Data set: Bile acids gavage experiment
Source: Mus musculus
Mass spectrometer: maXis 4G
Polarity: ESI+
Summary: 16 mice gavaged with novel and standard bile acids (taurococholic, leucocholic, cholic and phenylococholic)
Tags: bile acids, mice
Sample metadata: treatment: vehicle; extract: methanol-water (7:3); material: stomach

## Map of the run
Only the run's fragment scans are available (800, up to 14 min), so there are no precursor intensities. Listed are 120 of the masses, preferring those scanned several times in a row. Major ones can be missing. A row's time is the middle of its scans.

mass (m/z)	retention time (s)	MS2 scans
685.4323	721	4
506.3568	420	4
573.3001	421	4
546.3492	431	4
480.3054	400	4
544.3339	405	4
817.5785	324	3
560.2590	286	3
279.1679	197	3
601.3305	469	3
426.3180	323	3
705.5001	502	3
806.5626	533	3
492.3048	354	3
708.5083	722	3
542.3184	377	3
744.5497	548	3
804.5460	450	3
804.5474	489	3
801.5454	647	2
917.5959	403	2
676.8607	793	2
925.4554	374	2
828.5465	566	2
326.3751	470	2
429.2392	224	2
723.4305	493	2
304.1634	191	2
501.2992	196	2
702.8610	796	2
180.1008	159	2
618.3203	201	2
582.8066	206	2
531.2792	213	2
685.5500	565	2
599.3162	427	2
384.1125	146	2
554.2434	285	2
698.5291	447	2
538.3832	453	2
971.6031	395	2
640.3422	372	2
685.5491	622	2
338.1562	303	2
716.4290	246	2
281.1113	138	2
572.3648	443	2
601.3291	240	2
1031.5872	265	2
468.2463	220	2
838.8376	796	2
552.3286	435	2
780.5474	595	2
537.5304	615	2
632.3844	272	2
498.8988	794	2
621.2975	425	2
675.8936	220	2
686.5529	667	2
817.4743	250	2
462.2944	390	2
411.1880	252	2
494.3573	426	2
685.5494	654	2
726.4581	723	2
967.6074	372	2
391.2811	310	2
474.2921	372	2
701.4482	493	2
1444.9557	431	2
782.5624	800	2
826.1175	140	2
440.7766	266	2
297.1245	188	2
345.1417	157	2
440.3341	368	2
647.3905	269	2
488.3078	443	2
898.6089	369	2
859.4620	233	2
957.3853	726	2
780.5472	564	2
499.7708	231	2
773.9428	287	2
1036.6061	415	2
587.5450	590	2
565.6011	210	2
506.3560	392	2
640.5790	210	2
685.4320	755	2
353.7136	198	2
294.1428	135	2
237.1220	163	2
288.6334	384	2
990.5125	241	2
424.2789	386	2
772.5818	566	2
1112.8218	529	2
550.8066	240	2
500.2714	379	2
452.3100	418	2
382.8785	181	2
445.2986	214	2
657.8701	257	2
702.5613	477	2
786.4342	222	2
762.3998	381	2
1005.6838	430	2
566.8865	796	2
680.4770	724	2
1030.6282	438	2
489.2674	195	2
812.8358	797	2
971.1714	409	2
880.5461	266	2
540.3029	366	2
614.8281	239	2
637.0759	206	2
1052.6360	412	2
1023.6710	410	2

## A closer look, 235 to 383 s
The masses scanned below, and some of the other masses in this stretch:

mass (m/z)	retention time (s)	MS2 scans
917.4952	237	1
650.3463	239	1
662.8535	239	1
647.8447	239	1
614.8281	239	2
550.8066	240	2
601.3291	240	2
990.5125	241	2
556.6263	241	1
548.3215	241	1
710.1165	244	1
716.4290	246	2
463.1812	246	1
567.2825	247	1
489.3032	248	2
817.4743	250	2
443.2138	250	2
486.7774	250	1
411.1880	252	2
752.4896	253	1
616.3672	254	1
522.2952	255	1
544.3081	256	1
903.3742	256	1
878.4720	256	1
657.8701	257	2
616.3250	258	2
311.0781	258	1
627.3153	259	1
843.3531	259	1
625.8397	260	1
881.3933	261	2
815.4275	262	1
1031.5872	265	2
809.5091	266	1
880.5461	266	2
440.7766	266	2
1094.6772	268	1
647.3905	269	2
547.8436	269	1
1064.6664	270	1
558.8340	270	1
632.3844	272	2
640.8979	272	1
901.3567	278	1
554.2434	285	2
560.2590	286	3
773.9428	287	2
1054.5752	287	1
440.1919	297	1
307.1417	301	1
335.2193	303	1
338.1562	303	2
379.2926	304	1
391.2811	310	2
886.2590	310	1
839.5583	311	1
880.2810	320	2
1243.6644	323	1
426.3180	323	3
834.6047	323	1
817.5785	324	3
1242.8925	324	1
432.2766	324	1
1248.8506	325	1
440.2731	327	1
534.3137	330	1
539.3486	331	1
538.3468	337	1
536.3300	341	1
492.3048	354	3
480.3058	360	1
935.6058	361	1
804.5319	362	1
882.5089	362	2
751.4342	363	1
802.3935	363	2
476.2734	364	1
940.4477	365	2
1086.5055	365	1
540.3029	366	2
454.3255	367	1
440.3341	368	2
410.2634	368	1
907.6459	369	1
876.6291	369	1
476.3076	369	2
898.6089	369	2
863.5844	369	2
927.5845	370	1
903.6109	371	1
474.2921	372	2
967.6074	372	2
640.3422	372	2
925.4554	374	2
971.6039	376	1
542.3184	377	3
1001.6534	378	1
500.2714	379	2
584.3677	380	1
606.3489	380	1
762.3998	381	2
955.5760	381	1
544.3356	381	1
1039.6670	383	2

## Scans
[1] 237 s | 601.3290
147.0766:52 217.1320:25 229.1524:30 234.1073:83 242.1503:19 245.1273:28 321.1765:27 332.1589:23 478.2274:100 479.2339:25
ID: By mass alone: 147.0766 C5H11N2O3+.

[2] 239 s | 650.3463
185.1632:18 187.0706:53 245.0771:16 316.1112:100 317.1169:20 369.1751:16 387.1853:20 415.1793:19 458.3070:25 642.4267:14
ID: Unknown.

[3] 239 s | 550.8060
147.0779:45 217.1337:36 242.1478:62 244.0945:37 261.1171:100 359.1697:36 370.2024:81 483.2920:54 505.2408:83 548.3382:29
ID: No confident match or formula.

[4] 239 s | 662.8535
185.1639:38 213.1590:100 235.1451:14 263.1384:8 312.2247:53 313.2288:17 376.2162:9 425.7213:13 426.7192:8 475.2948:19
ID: Unknown.

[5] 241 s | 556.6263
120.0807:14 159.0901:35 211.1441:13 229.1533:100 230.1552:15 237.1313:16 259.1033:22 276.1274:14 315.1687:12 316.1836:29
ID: By mass alone: 120.0807 C8H10N+.

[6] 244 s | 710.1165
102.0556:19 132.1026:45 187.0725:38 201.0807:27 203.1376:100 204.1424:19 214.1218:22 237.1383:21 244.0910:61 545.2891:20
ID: By mass alone: 132.1026 C6H14NO2+, 102.0556 C4H8NO2+.

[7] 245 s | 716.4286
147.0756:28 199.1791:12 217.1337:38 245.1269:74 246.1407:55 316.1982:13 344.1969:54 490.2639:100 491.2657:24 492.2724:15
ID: Ion C36H58N7O8+, likely [M+H]+ of C36H57N7O8; structure open. Confidence 0.82. Likely class: Polypeptides.
Fragment ions:
  217.1337 C13H17N2O+
  246.1407 C19H18+•
  316.1982 C13H26N5O4+
  344.1969 C19H26N3O3+
  490.2639 C19H36N7O8+
  492.2724 C25H38N3O7+

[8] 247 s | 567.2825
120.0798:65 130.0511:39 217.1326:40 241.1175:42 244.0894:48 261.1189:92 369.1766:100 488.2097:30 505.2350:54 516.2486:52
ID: By mass alone: 130.0511 C5H8NO3+.

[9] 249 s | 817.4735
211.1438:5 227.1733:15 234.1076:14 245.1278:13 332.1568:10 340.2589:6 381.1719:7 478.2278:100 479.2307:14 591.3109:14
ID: Ion C40H65N8O10+, likely [M+H]+ of C40H64N8O10; structure open. Confidence 0.71.
Fragment ions:
  211.1438 C11H19N2O2+
  227.1733 C8H19N8+
  591.3109 C23H43N8O10+

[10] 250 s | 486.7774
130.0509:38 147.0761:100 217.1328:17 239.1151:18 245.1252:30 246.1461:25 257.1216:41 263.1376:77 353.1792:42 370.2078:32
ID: By mass alone: 147.0761 C5H11N2O3+, 130.0509 C5H8NO3+.

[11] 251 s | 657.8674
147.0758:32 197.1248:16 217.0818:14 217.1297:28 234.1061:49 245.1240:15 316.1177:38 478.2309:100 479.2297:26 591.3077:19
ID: By mass alone: 147.0758 C5H11N2O3+.

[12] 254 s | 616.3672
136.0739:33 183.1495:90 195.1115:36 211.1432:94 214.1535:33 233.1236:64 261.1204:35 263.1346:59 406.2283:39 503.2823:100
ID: No annotation.

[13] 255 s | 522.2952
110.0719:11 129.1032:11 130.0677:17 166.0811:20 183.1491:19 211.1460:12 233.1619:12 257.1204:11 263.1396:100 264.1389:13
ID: By mass alone: 129.1032 C6H13N2O+.

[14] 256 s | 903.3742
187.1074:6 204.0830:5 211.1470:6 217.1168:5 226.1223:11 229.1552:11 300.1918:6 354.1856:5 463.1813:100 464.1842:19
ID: Tentatively Diferuloyl putrescine, COc1cc(C=CC(=O)NCCCCNC(=O)C=Cc2ccc(O)c(OC)c2)ccc1O or a related isomer (C24H28N2O6, [2M+Na]+). This ion alone may not settle the call. Confidence 0.53.
Fragment ions:
  187.1074 C8H15N2O3+
  217.1168 C7H18N2NaO4+
  229.1552 C11H21N2O3+

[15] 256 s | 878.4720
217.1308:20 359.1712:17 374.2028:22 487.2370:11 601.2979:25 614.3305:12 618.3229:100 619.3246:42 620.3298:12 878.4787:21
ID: Ion formula probably C45H65N8O10+. What was isolated is the M+1 isotope of that ion. Confidence 0.63.

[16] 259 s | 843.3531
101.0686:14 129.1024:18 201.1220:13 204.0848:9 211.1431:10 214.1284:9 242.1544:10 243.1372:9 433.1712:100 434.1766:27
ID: [2M+Na]+ of C23H26N2O5; best candidate, uncertain: COc1cc(C=CC(=O)NCCCCNC(=O)C=Cc2ccc(O)cc2)ccc1O. This ion alone may not settle the call. Confidence 0.52.
Fragment ions:
  129.1024 C6H13N2O+
  201.1220 C7H18N2NaO3+
  204.0848 C6H15NNaO5+
  211.1431 C9H20N2NaO2+
  242.1544 C16H20NO+

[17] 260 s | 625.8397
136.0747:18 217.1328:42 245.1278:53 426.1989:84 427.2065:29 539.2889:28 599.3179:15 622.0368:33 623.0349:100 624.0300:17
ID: Not annotated.

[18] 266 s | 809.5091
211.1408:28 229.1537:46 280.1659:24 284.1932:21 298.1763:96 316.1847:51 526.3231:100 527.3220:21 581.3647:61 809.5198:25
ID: Ion formula probably C39H69N8O10+. Confidence 0.58.
Fragment ions:
  280.1659 C14H22N3O3+
  284.1932 C9H26N5O5+
  316.1847 C9H26N5O7+
  809.5198 precursor

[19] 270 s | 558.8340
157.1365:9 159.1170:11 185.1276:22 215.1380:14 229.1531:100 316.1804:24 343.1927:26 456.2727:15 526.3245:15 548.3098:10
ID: By mass alone: 159.1170 C12H15+.

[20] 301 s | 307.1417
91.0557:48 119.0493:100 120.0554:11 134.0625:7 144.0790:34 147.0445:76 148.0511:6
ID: Ion C19H19N2O2+, likely [M+H]+ of C19H18N2O2; structure open. A better scan would help confirm this. Confidence 0.71.
Structure candidates for C19H18N2O2 [M+H]+, most likely first:
  O=C(C=Cc1ccc(O)cc1)NCCc1c[nH]c2ccccc12, p=0.25
  O=C(C=Cc1cccc(O)c1)NCCc1c[nH]c2ccccc12, p=0.06
  none of these, p=0.69
Fragment ions:
  119.0493 C8H7O+
  147.0445 C9H7O2+

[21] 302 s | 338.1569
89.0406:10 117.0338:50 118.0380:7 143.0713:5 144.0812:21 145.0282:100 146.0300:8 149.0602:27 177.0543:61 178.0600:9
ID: By mass alone: 144.0812 C10H10N+, 143.0713 C7H11O3+.

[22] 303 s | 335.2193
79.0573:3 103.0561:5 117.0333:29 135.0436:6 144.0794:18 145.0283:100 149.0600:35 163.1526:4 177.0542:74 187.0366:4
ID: Tentatively decyl (E)-3-(4-hydroxy-3-methoxyphenyl)prop-2-enoate, CCCCCCCCCCOC(=O)C=Cc1ccc(O)c(OC)c1 or a related isomer (C20H30O4, [M+H]+). Confidence 0.55.
Fragment ions:
  117.0333 C8H5O+
  135.0436 C8H7O2+
  145.0283 C9H5O2+
  149.0600 C9H9O2+
  177.0542 C10H9O3+

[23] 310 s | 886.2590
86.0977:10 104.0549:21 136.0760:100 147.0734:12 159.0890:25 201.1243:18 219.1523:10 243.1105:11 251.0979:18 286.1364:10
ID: By mass alone: 86.0977 C5H12N+.

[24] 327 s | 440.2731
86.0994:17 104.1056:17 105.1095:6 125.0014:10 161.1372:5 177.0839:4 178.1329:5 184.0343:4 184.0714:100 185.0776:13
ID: Ion formula probably C20H43NO7P+. A better scan would help confirm this.

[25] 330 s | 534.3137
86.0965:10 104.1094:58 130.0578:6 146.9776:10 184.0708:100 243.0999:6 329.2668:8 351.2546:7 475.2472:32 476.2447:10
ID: Ion formula C26H49NO8P+; adduct and structure open. A better scan would help confirm this.

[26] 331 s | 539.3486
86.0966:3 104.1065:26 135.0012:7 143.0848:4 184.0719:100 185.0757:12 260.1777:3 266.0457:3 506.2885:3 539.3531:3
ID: Ion formula probably C26H53NO8P+. What was isolated is the M+1 isotope of that ion.

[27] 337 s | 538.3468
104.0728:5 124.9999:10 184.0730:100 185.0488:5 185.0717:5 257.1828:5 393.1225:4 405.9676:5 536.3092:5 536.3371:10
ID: Probably LPC 18:1;O, C26H52NO8P, as [M+H]+. Confidence 0.83.
Fragment ions:
  124.9999 C2H6O4P+
  184.0730 C5H15NO4P+

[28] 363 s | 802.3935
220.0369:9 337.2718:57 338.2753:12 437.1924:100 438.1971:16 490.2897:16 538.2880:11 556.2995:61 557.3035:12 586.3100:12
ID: Not annotated.

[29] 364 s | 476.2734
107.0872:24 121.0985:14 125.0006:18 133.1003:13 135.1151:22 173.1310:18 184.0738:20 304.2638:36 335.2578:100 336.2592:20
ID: Ion formula C23H43NO7P+; adduct and structure open. Confidence 0.97. Likely class: Glycerophospholipids.
Fragment ions:
  125.0006 C2H6O4P+
  184.0738 C5H15NO4P+
  304.2638 C20H34NO+
  335.2578 C21H35O3+

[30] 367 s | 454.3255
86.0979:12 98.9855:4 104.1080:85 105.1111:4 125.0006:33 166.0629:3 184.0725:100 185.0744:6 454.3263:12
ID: Ion formula C22H49NO6P+; adduct and structure open. Confidence 1.00. Likely class: Glycerophospholipids.
Fragment ions:
  104.1080 C5H14NO+
  125.0006 C2H6O4P+
  454.3263 precursor

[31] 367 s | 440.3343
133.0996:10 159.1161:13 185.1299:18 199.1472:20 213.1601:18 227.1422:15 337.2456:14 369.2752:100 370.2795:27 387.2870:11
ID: Ion formula C25H46NO5+; adduct and structure open. A better scan would help confirm this.

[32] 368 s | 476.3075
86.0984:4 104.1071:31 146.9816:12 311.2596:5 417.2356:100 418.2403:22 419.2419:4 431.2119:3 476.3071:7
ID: Ion formula C22H48NNaO6P+; adduct and structure open. A better scan would help confirm this.

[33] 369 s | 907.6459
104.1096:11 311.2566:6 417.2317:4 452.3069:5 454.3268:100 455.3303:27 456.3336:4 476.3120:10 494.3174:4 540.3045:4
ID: Ion formula probably C44H97N2O12P2+. Confidence 0.79.
Fragment ions:
  540.3045 C21H52NO10P2+

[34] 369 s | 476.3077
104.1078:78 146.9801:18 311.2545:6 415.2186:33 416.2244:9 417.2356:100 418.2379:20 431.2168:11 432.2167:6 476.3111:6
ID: Ion formula C22H48NNaO6P+; adduct and structure open. A better scan would help confirm this.

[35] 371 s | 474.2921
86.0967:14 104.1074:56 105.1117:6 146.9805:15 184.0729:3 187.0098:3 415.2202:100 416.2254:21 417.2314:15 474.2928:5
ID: Ion formula probably C22H46NNaO6P+. A better scan would help confirm this.

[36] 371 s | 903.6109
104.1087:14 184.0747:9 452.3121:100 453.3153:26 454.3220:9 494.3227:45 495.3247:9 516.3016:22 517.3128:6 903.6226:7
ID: A weak lead: LPC O-14:1, C22H46NO6P, [2M+H]+. This ion alone may not settle the call. Confidence 0.51.
Fragment ions:
  184.0747 C5H15NO4P+
  903.6226 precursor

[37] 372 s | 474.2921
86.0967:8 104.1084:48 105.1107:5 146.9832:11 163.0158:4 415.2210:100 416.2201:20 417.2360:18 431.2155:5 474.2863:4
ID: Comes out with scan 36, and together they fit one molecule, C22H46NO6P, as [2M+H]+ there and [M+Na]+ here. The ion is then C22H46NNaO6P+.
Fragment ions:
  86.0967 C5H12N+
  104.1084 C5H14NO+
  146.9832 C2H5NaO4P+
  415.2210 C19H37NaO6P+ (C3H9N lost)
  416.2201 C18H36NNaO6P+ (C4H10 lost)
  417.2360 C19H39NaO6P+ (C3H7N lost)

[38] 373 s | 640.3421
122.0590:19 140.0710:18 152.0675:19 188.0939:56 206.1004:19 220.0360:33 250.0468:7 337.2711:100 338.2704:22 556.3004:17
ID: Ion formula C29H55NO12P+; adduct and structure open. A better scan would help confirm this.

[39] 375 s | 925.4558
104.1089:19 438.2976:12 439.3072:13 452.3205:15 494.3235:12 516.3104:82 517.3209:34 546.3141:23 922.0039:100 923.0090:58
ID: No confident match or formula.

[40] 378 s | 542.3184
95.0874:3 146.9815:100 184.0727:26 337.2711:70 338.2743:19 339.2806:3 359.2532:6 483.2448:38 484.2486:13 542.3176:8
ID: Ion C26H50NNaO7P+, likely [M+Na]+ of C26H50NO7P; structure open. Confidence 0.99. Likely class: Glycerophospholipids.
Fragment ions:
  146.9815 C2H5NaO4P+
  337.2711 C19H38NaO3+
  542.3176 precursor

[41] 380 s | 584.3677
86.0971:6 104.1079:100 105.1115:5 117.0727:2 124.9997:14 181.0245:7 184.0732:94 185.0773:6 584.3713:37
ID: Level 3: LPC 23:5 | C31H54NO7P | [M+H]+. The chain is known only by its carbons and double bonds.
Fragment ions:
  86.0971 C5H12N+
  104.1079 C5H14NO+
  124.9997 C2H6O4P+
  184.0732 C5H15NO4P+
  584.3713 precursor

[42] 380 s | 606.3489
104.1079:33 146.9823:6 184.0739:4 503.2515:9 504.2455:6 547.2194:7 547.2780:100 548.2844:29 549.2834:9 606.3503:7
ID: Comes out with scan 41, and together they fit one molecule, C31H54NO7P, as [M+H]+ there and [M+Na]+ here. A weak lead: LPC 23:5, C31H54NO7P, [M+Na]+. This ion alone may not settle the call. Confidence 0.86.
Fragment ions:
  104.1079 C5H14NO+
  146.9823 C2H5NaO4P+
  503.2515 C26H41NaO6P+
  547.2780 C28H45NaO7P+ (C3H9N lost)
  606.3503 precursor

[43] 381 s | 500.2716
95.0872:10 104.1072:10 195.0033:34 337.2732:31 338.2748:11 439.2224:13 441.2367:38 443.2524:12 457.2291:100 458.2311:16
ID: Ion formula C23H44NNaO7P+; adduct and structure open. Confidence 1.00. Likely class: Glycerophospholipids.
Fragment ions:
  104.1072 C5H14NO+
  195.0033 C3H9NaO6P+
  439.2224 C21H37NaO6P+ (C2H7NO lost)
  441.2367 C21H39NaO6P+ (C2H5NO lost)
  443.2524 C21H41NaO6P+ (C2H3NO lost)

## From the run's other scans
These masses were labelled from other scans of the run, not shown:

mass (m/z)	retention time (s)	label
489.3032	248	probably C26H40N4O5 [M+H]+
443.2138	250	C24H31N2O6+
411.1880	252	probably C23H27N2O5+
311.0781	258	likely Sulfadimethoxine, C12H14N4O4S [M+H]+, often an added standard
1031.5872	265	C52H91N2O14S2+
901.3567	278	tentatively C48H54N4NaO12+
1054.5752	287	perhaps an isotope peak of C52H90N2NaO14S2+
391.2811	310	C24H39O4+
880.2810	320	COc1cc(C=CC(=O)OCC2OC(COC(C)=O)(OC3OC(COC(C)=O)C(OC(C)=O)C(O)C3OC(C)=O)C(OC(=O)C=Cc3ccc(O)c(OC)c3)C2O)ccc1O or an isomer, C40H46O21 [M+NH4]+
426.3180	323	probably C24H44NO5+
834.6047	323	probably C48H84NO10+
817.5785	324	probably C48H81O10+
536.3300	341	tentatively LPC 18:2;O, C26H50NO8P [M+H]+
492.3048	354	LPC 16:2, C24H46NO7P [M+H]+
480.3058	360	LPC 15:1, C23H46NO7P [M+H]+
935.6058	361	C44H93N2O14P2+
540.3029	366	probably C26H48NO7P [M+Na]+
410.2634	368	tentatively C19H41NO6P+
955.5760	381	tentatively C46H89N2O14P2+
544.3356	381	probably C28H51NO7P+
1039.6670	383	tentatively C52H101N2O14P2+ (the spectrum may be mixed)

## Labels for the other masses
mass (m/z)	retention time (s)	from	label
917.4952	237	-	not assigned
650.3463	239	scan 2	not assigned
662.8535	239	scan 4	not assigned
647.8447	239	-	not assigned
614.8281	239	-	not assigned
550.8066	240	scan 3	not assigned
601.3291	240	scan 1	not assigned
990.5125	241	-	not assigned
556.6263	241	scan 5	not assigned
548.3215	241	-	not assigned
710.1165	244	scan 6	not assigned
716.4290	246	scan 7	probably C36H57N7O8 [M+H]+
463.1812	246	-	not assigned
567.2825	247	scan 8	not assigned
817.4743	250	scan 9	probably C40H64N8O10 [M+H]+
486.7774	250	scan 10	not assigned
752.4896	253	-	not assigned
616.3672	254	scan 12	not assigned
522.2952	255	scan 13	not assigned
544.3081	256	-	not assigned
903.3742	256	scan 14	tentatively Diferuloyl putrescine or an isomer, C24H28N2O6 [2M+Na]+
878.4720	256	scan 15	perhaps an isotope peak of C45H65N8O10+
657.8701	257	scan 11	not assigned
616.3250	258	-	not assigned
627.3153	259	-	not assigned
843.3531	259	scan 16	tentatively COc1cc(C=CC(=O)NCCCCNC(=O)C=Cc2ccc(O)cc2)ccc1O, C23H26N2O5 [2M+Na]+
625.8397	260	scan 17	not assigned
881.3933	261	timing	probably [2M+H]+ of the molecule that gives 903.3742 (tentatively Diferuloyl putrescine or an isomer)
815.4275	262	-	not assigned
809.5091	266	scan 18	tentatively C39H69N8O10+
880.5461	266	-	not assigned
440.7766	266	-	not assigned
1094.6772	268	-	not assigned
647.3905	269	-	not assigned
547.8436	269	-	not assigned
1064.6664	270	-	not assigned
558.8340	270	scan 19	not assigned
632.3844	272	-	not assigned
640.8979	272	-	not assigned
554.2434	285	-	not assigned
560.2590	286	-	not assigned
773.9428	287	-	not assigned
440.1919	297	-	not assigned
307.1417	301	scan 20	probably C19H18N2O2 [M+H]+
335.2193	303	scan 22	tentatively decyl (E)-3-(4-hydroxy-3-methoxyphenyl)prop-2-enoate or an isomer, C20H30O4 [M+H]+
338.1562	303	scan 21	not assigned
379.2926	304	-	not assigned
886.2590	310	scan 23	not assigned
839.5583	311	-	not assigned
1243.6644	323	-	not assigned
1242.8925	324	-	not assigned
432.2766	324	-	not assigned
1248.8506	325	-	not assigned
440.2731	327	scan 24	tentatively C20H43NO7P+
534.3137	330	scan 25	probably C26H49NO8P+
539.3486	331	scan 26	perhaps an isotope peak of C26H53NO8P+
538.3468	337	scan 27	likely LPC 18:1;O, C26H52NO8P [M+H]+
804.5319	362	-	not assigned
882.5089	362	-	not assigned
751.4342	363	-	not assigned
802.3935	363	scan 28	not assigned
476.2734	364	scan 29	C23H43NO7P+
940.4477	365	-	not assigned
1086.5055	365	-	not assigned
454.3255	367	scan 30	C22H49NO6P+
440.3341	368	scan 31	probably C25H46NO5+
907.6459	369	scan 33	tentatively C44H97N2O12P2+
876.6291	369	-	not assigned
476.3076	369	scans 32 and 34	probably C22H48NNaO6P+
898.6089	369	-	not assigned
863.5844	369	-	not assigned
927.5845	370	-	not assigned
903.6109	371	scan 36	tentatively LPC O-14:1, C22H46NO6P [2M+H]+
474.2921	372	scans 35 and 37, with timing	probably [M+Na]+ of the molecule that gives 903.6109 (tentatively LPC O-14:1)
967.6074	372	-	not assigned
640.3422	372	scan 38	probably C29H55NO12P+
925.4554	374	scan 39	not assigned
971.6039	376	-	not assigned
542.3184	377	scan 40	probably C26H50NO7P [M+Na]+
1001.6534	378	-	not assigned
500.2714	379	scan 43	C23H44NNaO7P+
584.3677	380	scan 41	LPC 23:5, C31H54NO7P [M+H]+
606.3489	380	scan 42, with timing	probably [M+Na]+ of the molecule that gives 584.3677 (LPC 23:5)
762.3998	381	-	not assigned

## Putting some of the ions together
- At 256 s, 2 masses probably come from one molecule, tentatively Diferuloyl putrescine or an isomer (C24H28N2O6): 903.3742 [2M+Na]+ and 881.3933 [2M+H]+.
- At 371 s, 2 masses probably come from one molecule, tentatively LPC O-14:1 (C22H46NO6P): 903.6109 [2M+H]+ and 474.2921 [M+Na]+.
- At 380 s, 2 masses probably come from one molecule, LPC 23:5 (C31H54NO7P): 584.3677 [M+H]+ and 606.3489 [M+Na]+.